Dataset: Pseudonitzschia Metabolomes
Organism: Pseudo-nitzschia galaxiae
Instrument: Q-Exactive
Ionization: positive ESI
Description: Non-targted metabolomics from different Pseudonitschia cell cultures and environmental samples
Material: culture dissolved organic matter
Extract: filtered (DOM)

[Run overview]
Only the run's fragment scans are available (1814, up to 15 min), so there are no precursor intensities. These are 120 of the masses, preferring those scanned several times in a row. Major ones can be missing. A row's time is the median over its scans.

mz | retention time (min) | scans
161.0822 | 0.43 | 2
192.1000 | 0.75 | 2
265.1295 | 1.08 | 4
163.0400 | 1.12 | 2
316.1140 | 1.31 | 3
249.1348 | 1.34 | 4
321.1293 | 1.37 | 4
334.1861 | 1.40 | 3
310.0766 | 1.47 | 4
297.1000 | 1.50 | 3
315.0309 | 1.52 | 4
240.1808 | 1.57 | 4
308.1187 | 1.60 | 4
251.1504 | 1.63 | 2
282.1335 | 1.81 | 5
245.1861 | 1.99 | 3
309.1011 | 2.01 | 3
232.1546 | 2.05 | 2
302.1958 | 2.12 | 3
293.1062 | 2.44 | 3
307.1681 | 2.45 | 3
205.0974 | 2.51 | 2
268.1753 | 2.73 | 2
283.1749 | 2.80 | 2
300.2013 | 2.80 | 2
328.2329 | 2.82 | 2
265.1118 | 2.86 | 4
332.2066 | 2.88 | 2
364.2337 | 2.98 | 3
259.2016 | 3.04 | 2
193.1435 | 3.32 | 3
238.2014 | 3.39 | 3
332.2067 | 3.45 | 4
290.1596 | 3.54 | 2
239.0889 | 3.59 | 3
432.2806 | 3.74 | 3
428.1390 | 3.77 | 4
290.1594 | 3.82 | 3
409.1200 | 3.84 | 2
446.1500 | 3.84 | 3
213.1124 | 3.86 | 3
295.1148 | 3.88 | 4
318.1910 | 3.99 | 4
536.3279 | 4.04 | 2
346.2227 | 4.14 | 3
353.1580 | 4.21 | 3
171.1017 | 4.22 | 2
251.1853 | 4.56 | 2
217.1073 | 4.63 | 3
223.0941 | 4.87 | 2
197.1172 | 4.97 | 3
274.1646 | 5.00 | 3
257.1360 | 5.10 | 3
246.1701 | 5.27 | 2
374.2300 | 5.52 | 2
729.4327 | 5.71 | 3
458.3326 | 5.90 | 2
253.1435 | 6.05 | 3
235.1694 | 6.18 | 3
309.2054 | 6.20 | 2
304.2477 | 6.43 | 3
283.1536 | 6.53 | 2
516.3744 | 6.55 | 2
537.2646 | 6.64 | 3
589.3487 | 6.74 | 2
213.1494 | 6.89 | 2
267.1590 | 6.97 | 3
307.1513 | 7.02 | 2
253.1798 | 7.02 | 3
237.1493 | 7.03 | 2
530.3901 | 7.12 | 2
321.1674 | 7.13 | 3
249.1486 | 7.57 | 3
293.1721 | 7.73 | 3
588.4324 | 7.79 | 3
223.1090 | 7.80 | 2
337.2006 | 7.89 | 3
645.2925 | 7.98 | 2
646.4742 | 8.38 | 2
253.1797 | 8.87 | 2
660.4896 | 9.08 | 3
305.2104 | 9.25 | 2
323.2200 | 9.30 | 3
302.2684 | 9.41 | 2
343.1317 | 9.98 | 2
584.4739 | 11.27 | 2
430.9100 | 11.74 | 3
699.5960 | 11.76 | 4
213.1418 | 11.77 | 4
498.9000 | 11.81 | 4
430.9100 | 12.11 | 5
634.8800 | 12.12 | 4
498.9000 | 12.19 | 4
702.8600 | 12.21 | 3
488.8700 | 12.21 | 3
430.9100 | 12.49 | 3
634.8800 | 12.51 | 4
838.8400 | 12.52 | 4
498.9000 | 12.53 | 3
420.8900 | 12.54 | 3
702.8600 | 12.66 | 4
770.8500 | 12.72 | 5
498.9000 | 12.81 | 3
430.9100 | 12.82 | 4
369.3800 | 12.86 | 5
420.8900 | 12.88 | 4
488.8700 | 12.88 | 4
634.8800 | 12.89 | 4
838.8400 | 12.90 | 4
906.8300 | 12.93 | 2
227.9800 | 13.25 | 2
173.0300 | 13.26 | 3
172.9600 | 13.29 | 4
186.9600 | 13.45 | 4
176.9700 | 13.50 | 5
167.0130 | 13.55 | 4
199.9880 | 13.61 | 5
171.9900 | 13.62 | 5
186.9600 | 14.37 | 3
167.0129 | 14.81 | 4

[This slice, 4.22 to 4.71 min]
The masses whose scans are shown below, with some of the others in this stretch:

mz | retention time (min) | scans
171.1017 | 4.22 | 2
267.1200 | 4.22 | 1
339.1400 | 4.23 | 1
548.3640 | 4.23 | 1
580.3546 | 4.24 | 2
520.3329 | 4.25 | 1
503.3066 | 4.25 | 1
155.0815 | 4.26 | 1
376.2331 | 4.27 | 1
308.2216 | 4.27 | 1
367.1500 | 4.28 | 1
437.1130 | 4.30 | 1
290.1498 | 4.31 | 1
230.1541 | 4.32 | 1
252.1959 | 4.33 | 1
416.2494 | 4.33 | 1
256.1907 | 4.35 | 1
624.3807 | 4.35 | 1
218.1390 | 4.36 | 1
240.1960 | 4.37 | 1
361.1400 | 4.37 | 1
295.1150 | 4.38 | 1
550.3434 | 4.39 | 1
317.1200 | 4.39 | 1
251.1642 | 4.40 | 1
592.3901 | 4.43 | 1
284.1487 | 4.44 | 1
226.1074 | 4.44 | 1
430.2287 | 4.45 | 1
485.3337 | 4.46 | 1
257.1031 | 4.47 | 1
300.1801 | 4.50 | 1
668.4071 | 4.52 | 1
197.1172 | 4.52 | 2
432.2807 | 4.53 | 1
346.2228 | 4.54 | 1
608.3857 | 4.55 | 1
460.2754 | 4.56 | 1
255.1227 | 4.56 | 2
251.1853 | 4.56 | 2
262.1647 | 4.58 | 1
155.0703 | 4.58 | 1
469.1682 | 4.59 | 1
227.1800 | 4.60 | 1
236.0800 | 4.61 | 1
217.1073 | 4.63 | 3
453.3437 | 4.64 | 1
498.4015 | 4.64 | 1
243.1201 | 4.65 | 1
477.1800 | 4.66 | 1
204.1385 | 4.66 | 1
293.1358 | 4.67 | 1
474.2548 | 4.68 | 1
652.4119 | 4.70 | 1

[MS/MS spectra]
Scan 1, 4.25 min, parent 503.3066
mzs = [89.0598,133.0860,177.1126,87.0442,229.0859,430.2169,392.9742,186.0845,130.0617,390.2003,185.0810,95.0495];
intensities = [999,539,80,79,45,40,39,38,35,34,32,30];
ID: Likely undecaethylene glycol, OCCOCCOCCOCCOCCOCCOCCOCCOCCOCCOCCO (C22H46O12, [M+H]+). Confidence 0.86.
Ranked candidates for C22H46O12 [M+H]+: undecaethylene glycol, OCCOCCOCCOCCOCCOCCOCCOCCOCCOCCOCCO, p=86%; not listed, p=14%
Fragment ions: 87.0442 = C4H7O2+; 89.0598 = C4H9O2+ (piece *CCOCCO); 133.0860 = C6H13O3+ (piece *CCOCCOCCO); 177.1126 = C8H17O4+ (piece *CCOCCOCCOCCO); 229.0859 = C14H13O3+

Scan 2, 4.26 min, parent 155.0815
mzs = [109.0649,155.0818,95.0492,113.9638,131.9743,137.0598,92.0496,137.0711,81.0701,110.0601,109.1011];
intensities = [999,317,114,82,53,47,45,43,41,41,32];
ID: Likely formula C7H10N2O2 ([M+H]+, ion C7H11N2O2+).

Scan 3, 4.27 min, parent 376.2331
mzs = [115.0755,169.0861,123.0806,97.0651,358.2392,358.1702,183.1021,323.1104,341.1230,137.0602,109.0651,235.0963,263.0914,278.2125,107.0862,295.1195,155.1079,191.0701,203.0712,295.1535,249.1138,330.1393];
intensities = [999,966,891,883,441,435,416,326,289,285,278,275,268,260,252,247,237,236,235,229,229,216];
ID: Tentative composition C18H34NO7+. This scan alone may not settle the call. Confidence 0.75.
Fragment ions: 97.0651 = C6H9O+; 107.0862 = C8H11+; 109.0651 = C7H9O+; 115.0755 = C6H11O2+; 123.0806 = C8H11O+; 137.0602 = C8H9O2+; 169.0861 = C9H13O3+; 183.1021 = C10H15O3+; 191.0701 = C11H11O3+; 203.0712 = C12H11O3+; 278.2125 = C17H28NO2+; 295.1535 = C16H23O5+

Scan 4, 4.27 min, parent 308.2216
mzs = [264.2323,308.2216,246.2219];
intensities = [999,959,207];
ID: Tentative composition C18H30NO3+. Confidence 0.59.
Fragment ions: 246.2219 = C17H28N+ (loss of CH2O3); 264.2323 = C17H30NO+ (loss of CO2); 308.2216 = precursor

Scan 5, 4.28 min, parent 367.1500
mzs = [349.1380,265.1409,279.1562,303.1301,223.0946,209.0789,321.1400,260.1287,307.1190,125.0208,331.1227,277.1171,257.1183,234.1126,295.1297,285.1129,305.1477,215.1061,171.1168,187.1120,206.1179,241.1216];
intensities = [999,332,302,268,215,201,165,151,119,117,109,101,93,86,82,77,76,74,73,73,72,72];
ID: Tentative composition C17H23N2O7+.

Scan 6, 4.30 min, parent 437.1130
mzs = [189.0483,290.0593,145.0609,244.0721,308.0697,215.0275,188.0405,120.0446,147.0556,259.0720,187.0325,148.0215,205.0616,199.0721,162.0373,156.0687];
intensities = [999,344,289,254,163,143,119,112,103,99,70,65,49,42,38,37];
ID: Losses from the precursor: C5H7NO3 to 308.0697. By mass alone: 145.0609 C5H9N2O3+. Candidate ion formulas, none certain: C18H21N4O7S+ 0.49.

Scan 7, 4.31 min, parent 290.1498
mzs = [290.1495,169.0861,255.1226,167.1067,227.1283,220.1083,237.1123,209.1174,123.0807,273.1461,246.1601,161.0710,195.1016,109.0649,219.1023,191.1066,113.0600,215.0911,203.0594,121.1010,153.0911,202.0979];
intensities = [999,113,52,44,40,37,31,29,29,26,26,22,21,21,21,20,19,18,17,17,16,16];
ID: Losses from the precursor: CO2 to 246.1601. By mass alone: 123.0807 C8H11O+, 121.1010 C9H13+, 113.0600 C6H9O2+, 109.0649 C7H9O+.

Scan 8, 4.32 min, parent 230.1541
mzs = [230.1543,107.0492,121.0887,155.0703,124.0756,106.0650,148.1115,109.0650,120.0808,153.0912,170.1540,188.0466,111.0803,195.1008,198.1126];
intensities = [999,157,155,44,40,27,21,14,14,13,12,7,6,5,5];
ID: Likely formula C15H19NO ([M+H]+, ion C15H20NO+). Confidence 0.73.
Fragment ions: 106.0650 = C7H8N+; 107.0492 = C7H7O+; 109.0650 = C7H9O+; 120.0808 = C8H10N+; 121.0887 = C8H11N+•; 124.0756 = C7H10NO+; 148.1115 = C10H14N+ (loss of C5H6O); 230.1543 = precursor

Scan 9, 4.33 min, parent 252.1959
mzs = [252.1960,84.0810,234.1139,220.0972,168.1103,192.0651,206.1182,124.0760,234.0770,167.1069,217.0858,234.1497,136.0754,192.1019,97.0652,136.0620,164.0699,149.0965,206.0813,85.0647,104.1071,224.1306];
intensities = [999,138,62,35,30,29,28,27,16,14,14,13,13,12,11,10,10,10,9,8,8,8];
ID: The ion is C15H26NO2+.

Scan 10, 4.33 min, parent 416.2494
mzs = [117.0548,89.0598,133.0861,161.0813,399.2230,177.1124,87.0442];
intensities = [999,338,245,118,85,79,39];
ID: Tentatively COC(=O)COCCOCCOCCOCCOCCOCCOCCO or a related isomer (C17H34O10, [M+NH4]+). Confidence 0.52. Class: Carboxylic acids and derivatives.
Ranked candidates for C17H34O10 [M+NH4]+: COC(=O)COCCOCCOCCOCCOCCOCCOCCO, p=38%; not listed, p=62%
Fragment ions: 89.0598 = C4H9O2+; 117.0548 = C5H9O3+; 133.0861 = C6H13O3+; 161.0813 = C7H13O4+; 177.1124 = C8H17O4+; 399.2230 = C17H35O10+ (loss of NH3)

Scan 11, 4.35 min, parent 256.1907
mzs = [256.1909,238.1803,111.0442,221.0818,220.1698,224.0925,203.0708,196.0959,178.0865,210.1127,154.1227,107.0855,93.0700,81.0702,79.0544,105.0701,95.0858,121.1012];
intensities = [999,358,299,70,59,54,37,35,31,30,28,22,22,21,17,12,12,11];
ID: The ion is C14H26NO3+. Confidence 0.99.
Fragment ions: 79.0544 = C6H7+; 81.0702 = C6H9+; 93.0700 = C7H9+; 107.0855 = C8H11+; 111.0442 = C6H7O2+; 154.1227 = C9H16NO+; 220.1698 = C14H22NO+ (loss of 2 H2O); 238.1803 = C14H24NO2+ (loss of H2O); 256.1909 = precursor

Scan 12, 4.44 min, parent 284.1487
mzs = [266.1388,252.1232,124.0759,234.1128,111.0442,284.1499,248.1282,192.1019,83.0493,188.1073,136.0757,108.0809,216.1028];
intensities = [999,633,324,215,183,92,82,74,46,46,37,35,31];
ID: Tentative composition C14H22NO5+. Confidence 0.53.
Fragment ions: 83.0493 = C5H7O+; 111.0442 = C6H7O2+; 124.0759 = C7H10NO+; 188.1073 = C12H14NO+; 192.1019 = C11H14NO2+ (loss of C3H8O3); 234.1128 = C13H16NO3+; 248.1282 = C14H18NO3+ (loss of 2 H2O); 252.1232 = C13H18NO4+ (loss of CH4O); 266.1388 = C14H20NO4+ (loss of H2O); 284.1499 = precursor

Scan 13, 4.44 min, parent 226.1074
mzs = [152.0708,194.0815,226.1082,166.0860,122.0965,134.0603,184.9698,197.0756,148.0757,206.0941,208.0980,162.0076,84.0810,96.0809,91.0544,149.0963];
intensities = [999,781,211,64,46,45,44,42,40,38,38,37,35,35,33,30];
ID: Likely formula C11H15NO4 ([M+H]+, ion C11H16NO4+). Confidence 0.89.
Fragment ions: 122.0965 = C8H12N+; 134.0603 = C8H8NO+ (loss of C3H8O3); 148.0757 = C9H10NO+ (loss of C2H6O3); 152.0708 = C8H10NO2+ (loss of C3H6O2); 166.0860 = C9H12NO2+ (loss of C2H4O2); 194.0815 = C10H12NO3+ (loss of CH4O); 226.1082 = precursor

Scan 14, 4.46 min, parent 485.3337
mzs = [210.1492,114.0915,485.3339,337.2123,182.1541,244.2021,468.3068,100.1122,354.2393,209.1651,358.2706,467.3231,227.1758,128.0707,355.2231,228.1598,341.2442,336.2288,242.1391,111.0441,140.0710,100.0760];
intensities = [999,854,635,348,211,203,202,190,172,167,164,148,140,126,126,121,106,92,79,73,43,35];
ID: Likely formula C24H44N4O6 ([M+H]+, ion C24H45N4O6+). Confidence 0.98.
Fragment ions: 100.1122 = C6H14N+; 111.0441 = C6H7O2+; 114.0915 = C6H12NO+; 128.0707 = C6H10NO2+; 140.0710 = C7H10NO2+; 182.1541 = C11H20NO+; 209.1651 = C12H21N2O+; 210.1492 = C12H20NO2+; 227.1758 = C12H23N2O2+; 228.1598 = C12H22NO3+; 242.1391 = C12H20NO4+; 244.2021 = C12H26N3O2+; 336.2288 = C18H30N3O3+; 337.2123 = C18H29N2O4+; 341.2442 = C18H33N2O4+; 354.2393 = C18H32N3O4+; 355.2231 = C18H31N2O5+; 358.2706 = C18H36N3O4+; 467.3231 = C24H43N4O5+ (loss of H2O); 468.3068 = C24H42N3O6+ (loss of NH3); 485.3339 = precursor

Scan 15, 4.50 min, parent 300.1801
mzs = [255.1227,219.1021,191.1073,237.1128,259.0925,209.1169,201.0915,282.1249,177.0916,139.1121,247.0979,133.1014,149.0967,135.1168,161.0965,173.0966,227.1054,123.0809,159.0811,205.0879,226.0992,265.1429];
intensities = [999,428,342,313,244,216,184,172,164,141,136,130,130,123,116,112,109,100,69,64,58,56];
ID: Tentative composition C15H26NO5+. This ion alone may not settle the call. Confidence 0.57.
Fragment ions: 123.0809 = C8H11O+; 133.1014 = C10H13+; 135.1168 = C10H15+; 139.1121 = C9H15O+; 149.0967 = C10H13O+; 159.0811 = C11H11O+; 161.0965 = C11H13O+; 173.0966 = C12H13O+; 191.1073 = C12H15O2+; 201.0915 = C13H13O2+; 209.1169 = C12H17O3+ (loss of C3H9NO2); 219.1021 = C13H15O3+; 237.1128 = C13H17O4+; 255.1227 = C13H19O5+ (loss of C2H7N); 265.1429 = C15H21O4+ (loss of H2O + NH3)

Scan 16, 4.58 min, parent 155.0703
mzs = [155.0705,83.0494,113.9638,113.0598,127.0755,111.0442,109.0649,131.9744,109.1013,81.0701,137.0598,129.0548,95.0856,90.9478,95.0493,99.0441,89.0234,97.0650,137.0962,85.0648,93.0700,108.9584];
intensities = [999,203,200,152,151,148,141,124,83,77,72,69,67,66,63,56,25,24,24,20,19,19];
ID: The ion is C8H11O3+. May be an in-source fragment. Confidence 0.99.
Fragment ions: 81.0701 = C6H9+ (loss of C2H2O3); 83.0494 = C5H7O+ (loss of C3H4O2); 85.0648 = C5H9O+ (loss of C3H2O2); 89.0234 = C3H5O3+ (loss of C5H6); 93.0700 = C7H9+ (loss of CH2O3); 95.0493 = C6H7O+ (loss of C2H4O2); 97.0650 = C6H9O+ (loss of C2H2O2); 99.0441 = C5H7O2+ (loss of C3H4O); 109.0649 = C7H9O+ (loss of CH2O2); 111.0442 = C6H7O2+ (loss of C2H4O); 113.0598 = C6H9O2+ (loss of C2H2O); 127.0755 = C7H11O2+ (loss of CO); 129.0548 = C6H9O3+ (loss of C2H2); 137.0598 = C8H9O2+ (loss of H2O); 155.0705 = precursor

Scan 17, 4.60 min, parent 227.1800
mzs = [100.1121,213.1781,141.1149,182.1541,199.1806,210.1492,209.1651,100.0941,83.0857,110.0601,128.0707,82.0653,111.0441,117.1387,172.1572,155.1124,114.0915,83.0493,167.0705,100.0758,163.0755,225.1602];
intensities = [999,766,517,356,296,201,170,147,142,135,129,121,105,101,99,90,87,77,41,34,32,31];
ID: By mass alone: 83.0857 C6H11+.

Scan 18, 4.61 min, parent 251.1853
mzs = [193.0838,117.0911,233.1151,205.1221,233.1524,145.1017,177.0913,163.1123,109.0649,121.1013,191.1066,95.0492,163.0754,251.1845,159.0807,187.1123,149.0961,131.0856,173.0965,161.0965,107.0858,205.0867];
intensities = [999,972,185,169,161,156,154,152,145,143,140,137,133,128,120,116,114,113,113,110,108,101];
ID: The ion is C12H27O5+. This scan alone may not settle the call.

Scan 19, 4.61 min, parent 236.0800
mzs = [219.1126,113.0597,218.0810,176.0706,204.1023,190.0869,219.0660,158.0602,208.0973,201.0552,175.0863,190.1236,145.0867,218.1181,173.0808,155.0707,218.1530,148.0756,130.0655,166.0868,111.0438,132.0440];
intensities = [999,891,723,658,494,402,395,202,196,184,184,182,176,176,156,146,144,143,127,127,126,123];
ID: By mass alone: 166.0868 C9H12NO2+, 155.0707 C8H11O3+, 145.0867 C7H13O3+, 130.0655 C9H8N+, 113.0597 C6H9O2+.

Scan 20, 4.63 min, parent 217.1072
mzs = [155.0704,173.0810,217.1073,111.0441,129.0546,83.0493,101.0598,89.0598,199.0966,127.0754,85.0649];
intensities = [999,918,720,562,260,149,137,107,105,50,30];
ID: [M+H]+ of C10H16O5; best candidate, uncertain: Lactone G (AA-DEG), O=C1CCCCC(=O)OCCOCCO1. Confidence 0.63.
Ranked candidates for C10H16O5 [M+H]+: Lactone G (AA-DEG), O=C1CCCCC(=O)OCCOCCO1, p=63%; not listed, p=37%
Fragment ions: 83.0493 = C5H7O+; 89.0598 = C4H9O2+; 101.0598 = C5H9O2+; 111.0441 = C6H7O2+; 127.0754 = C7H11O2+ (loss of C3H6O3); 129.0546 = C6H9O3+ (loss of C4H8O2); 155.0704 = C8H11O3+ (loss of C2H6O2); 173.0810 = C8H13O4+ (loss of C2H4O); 199.0966 = C10H15O4+ (loss of H2O); 217.1073 = precursor

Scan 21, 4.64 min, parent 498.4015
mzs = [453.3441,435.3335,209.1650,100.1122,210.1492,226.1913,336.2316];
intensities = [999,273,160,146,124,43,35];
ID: Losses from the precursor: C2H7N to 453.3441. By mass alone: 100.1122 C6H14N+.

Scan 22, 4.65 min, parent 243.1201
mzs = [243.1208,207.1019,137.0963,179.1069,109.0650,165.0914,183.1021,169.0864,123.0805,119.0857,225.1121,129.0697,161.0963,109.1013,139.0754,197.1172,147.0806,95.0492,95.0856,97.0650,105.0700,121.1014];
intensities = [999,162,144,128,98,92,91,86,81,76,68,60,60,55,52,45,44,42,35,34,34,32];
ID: By mass alone: 169.0864 C9H13O3+, 129.0697 C10H9+, 119.0857 C9H11+, 105.0700 C8H9+.

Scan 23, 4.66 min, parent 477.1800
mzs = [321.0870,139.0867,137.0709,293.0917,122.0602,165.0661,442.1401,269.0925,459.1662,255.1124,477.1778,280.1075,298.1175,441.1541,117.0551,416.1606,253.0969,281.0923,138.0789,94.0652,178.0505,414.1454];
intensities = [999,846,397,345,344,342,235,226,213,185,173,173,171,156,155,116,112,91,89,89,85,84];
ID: By mass alone: 139.0867 C7H11N2O+, 137.0709 C7H9N2O+, 122.0602 C7H8NO+, 117.0551 C5H9O3+, 94.0652 C6H8N+.

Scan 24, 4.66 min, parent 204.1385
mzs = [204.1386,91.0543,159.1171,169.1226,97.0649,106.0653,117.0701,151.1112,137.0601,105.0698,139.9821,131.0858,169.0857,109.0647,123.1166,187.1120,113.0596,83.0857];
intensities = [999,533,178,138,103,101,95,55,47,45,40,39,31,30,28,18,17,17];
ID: The ion is C13H18NO+. Confidence 0.97.
Fragment ions: 91.0543 = C7H7+; 97.0649 = C6H9O+; 105.0698 = C8H9+ (loss of C5H9NO); 106.0653 = C7H8N+ (loss of C6H10O); 109.0647 = C7H9O+ (loss of C6H9N); 117.0701 = C9H9+ (loss of C4H9NO); 123.1166 = C9H15+ (loss of C4H3NO); 131.0858 = C10H11+ (loss of C3H7NO); 151.1112 = C10H15O+ (loss of C3H3N); 159.1171 = C12H15+ (loss of CH3NO); 204.1386 = precursor

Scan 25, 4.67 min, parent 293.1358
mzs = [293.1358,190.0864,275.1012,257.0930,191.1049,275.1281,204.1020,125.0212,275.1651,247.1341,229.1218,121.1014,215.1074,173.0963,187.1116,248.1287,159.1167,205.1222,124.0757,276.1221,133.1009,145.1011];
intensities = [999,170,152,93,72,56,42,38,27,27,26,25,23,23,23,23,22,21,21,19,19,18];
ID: Likely formula C14H22O5 ([M+Na]+, ion C14H22NaO5+).

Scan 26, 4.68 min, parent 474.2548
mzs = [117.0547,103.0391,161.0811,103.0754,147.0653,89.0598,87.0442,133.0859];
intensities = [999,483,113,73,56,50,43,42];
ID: Likely COC(=O)COCCOCCOCCOCCOCCOCCOCCOCC(=O)O (C19H36O12, [M+NH4]+). Confidence 0.72.
Ranked candidates for C19H36O12 [M+NH4]+: COC(=O)COCCOCCOCCOCCOCCOCCOCCOCC(=O)O, p=72%; not listed, p=28%
Fragment ions: 87.0442 = C4H7O2+; 89.0598 = C4H9O2+; 103.0391 = C4H7O3+; 103.0754 = C5H11O2+; 117.0547 = C5H9O3+ (piece *CCOCC(=O)OC); 133.0859 = C6H13O3+; 147.0653 = C6H11O4+; 161.0811 = C7H13O4+ (piece *CCOCCOCC(=O)OC)

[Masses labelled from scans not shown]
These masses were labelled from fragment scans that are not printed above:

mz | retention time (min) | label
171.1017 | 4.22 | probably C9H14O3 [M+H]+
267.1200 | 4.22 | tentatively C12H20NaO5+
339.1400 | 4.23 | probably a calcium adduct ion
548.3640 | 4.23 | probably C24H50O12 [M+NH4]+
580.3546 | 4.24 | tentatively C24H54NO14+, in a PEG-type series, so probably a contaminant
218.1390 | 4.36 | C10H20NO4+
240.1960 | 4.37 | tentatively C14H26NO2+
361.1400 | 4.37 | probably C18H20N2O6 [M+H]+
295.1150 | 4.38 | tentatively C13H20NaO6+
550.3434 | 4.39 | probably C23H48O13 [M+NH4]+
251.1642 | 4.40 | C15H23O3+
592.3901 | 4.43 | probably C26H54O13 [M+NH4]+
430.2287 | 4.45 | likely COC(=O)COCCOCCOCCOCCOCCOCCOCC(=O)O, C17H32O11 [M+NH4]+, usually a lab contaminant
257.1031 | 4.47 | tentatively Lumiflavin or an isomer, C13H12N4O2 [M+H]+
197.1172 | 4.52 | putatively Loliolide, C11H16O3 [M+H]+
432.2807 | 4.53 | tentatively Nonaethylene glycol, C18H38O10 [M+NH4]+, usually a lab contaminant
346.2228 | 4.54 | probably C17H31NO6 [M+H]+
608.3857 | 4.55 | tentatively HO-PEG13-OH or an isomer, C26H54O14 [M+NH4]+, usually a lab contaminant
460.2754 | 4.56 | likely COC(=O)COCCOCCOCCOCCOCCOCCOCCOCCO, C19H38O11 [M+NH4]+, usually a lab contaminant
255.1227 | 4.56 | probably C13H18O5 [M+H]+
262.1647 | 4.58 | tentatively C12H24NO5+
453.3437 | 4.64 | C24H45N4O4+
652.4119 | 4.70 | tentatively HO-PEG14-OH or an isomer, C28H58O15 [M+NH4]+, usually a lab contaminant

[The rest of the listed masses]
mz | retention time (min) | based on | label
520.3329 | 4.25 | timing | probably [M+NH4]+ of the molecule that gives 503.3066 (likely undecaethylene glycol), usually a lab contaminant
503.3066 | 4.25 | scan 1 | likely undecaethylene glycol, C22H46O12 [M+H]+, usually a lab contaminant
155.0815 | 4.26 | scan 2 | probably C7H10N2O2 [M+H]+
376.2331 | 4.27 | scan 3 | tentatively C18H34NO7+
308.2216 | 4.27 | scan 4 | tentatively C18H30NO3+
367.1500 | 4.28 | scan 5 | tentatively C17H23N2O7+
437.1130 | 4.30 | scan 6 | unassigned
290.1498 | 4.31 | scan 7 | unassigned
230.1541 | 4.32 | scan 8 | probably C15H19NO [M+H]+
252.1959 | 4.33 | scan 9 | probably C15H26NO2+
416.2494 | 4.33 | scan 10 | tentatively COC(=O)COCCOCCOCCOCCOCCOCCOCCO or an isomer, C17H34O10 [M+NH4]+, usually a lab contaminant
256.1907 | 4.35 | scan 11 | C14H26NO3+
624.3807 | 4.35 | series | likely an ethoxylated polymer, in a series 44.026 Da apart in neutral mass
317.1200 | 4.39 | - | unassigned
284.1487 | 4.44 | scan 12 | tentatively C14H22NO5+
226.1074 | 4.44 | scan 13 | probably C11H15NO4 [M+H]+
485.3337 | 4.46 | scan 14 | probably C24H44N4O6 [M+H]+
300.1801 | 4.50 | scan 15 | tentatively C15H26NO5+
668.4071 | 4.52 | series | likely an ethoxylated polymer, in a series 44.026 Da apart in neutral mass
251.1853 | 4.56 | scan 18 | probably C12H27O5+
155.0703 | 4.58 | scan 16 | C8H11O3+
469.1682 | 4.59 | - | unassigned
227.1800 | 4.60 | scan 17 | unassigned
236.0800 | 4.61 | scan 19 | unassigned
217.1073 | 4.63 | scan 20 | tentatively Lactone G (AA-DEG), C10H16O5 [M+H]+, usually a lab contaminant
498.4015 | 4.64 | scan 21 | unassigned
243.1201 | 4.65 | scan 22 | unassigned
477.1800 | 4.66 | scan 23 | unassigned
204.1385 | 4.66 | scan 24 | C13H18NO+
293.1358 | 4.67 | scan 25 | probably C14H22O5 [M+Na]+
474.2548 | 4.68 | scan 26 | likely COC(=O)COCCOCCOCCOCCOCCOCCOCCOCC(=O)O, C19H36O12 [M+NH4]+, usually a lab contaminant

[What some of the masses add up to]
- At 4.25 min, 2 masses probably come from one molecule, likely undecaethylene glycol (C22H46O12), usually a lab contaminant: 503.3066 [M+H]+ and 520.3329 [M+NH4]+.